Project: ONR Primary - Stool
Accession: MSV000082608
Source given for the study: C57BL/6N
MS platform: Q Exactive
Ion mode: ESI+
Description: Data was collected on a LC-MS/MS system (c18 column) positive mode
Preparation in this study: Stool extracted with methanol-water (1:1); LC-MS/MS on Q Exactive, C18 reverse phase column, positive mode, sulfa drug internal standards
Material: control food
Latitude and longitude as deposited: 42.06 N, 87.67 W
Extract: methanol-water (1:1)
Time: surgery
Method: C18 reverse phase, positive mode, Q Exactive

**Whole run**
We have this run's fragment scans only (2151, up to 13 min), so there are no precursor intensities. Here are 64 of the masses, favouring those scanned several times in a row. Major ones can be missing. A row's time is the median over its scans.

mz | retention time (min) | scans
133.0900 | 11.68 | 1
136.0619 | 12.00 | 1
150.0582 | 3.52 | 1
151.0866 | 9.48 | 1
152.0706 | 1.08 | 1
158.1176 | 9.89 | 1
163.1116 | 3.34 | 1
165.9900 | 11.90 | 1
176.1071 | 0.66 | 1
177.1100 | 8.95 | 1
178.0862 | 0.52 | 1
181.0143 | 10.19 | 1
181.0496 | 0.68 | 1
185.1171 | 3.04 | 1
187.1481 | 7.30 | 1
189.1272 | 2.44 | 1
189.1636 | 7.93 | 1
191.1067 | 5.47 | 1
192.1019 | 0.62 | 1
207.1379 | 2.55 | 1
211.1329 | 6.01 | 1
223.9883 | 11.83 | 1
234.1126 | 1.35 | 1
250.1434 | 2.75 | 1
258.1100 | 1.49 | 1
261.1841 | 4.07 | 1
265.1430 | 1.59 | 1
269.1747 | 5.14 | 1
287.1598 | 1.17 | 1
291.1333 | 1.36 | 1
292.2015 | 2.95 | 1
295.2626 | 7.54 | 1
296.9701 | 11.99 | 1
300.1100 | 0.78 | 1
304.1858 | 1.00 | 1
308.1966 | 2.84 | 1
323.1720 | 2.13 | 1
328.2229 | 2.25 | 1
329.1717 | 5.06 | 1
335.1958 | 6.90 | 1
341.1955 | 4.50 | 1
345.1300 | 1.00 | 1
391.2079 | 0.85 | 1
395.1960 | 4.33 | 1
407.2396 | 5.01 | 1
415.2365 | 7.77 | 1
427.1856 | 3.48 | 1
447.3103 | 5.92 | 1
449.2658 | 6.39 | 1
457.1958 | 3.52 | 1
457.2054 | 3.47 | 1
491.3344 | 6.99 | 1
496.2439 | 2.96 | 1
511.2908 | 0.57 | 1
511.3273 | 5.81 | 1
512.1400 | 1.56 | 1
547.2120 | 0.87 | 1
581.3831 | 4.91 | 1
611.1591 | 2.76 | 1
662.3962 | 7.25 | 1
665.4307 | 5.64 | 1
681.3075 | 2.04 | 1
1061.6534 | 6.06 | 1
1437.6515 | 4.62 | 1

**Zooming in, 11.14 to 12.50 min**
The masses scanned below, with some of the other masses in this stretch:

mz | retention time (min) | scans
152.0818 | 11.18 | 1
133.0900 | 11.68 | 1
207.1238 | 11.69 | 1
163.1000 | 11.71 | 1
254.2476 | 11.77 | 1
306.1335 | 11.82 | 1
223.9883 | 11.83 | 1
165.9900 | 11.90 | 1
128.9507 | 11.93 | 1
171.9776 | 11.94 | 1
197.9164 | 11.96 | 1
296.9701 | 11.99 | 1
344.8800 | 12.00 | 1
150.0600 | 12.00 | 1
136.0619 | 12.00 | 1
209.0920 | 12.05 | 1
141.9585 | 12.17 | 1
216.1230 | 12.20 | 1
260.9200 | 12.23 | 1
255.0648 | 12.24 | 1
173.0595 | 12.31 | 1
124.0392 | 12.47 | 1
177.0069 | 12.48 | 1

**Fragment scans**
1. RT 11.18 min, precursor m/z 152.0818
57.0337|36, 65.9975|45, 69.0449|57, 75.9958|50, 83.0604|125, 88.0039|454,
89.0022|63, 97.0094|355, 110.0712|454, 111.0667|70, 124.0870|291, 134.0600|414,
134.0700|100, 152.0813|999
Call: Ion formula C7H10N3O+; adduct and structure open.

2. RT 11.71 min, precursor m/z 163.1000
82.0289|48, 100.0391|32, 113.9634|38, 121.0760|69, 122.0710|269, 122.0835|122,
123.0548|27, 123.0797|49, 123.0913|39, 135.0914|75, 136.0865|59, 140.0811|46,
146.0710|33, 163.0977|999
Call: Ion formula C8H11N4+; adduct and structure open. Estimated probability 0.92.
Fragment ions:
  m/z 121.0760 C7H9N2+ (loss of CH2N2)
  m/z 122.0710 C6H8N3+ (loss of C2H3N)
  m/z 122.0835 C7H10N2+•
  m/z 123.0797 C6H9N3+•
  m/z 123.0913 C7H11N2+ (loss of CN2)
  m/z 136.0865 C7H10N3+ (loss of HCN)
  m/z 146.0710 C8H8N3+ (loss of NH3)
  m/z 163.0977 C8H11N4+ precursor

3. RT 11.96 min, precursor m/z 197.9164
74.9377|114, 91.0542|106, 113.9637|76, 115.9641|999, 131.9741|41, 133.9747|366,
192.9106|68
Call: Likely inorganic or metal-containing ion. Estimated probability 0.80.

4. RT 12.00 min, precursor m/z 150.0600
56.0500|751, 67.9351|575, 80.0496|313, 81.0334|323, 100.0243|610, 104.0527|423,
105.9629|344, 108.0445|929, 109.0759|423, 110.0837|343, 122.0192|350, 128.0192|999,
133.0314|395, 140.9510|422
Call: Low-mass fragments fit 56.0500 C3H6N+.

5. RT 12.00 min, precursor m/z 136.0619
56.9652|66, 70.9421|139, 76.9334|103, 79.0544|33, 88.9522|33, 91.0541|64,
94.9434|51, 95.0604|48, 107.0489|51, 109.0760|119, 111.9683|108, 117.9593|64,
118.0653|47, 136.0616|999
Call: Likely inorganic or metal-containing ion. This scan alone may not settle the call. Estimated probability 0.78.

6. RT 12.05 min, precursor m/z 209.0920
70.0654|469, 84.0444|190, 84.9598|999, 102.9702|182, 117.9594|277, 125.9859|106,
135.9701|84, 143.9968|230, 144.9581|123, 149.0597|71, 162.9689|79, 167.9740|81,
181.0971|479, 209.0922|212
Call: Tentative composition C10H13N2O3+. This scan alone may not settle the call. Much of the strong signal is not assigned to this ion.

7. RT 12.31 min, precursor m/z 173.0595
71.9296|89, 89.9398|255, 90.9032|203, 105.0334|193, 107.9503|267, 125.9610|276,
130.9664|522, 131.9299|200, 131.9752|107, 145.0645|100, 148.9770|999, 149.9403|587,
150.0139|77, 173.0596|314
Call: Tentative composition C11H9O2+. Much of the strong signal is not assigned to this ion.

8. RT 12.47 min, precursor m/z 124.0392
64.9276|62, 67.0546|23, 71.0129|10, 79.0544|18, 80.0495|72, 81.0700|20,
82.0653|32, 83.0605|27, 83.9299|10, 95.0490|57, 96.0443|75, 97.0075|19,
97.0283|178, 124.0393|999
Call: Ion formula C6H6NO2+; adduct and structure open. Estimated probability 1.00.
Fragment ions:
  m/z 71.0129 C3H3O2+ (loss of C3H3N)
  m/z 80.0495 C5H6N+ (loss of CO2)
  m/z 96.0443 C5H6NO+ (loss of CO)
  m/z 97.0283 C5H5O2+ (loss of HCN)
  m/z 124.0393 C6H6NO2+ precursor

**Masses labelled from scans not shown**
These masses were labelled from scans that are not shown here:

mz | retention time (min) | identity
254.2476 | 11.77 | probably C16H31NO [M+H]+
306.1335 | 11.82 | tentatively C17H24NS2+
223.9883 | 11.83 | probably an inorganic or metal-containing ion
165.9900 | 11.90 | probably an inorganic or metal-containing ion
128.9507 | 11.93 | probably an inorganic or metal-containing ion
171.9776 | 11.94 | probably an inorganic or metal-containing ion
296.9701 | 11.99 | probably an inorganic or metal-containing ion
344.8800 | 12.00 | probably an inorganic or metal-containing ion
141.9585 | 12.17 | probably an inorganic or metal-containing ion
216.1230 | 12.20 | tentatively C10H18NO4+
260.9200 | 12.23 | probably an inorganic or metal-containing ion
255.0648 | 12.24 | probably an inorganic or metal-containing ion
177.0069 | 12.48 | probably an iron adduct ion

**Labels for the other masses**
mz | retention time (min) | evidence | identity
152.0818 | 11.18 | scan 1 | probably C7H10N3O+
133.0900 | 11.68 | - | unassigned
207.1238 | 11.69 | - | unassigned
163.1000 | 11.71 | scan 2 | C8H11N4+
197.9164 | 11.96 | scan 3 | probably an inorganic or metal-containing ion
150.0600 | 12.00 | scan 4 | unassigned
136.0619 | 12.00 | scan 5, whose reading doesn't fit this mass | unassigned
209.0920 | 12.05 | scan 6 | tentatively C10H13N2O3+ (the spectrum may be mixed)
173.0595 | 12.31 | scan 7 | tentatively C11H9O2+ (the spectrum may be mixed)
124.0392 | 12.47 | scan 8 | C6H6NO2+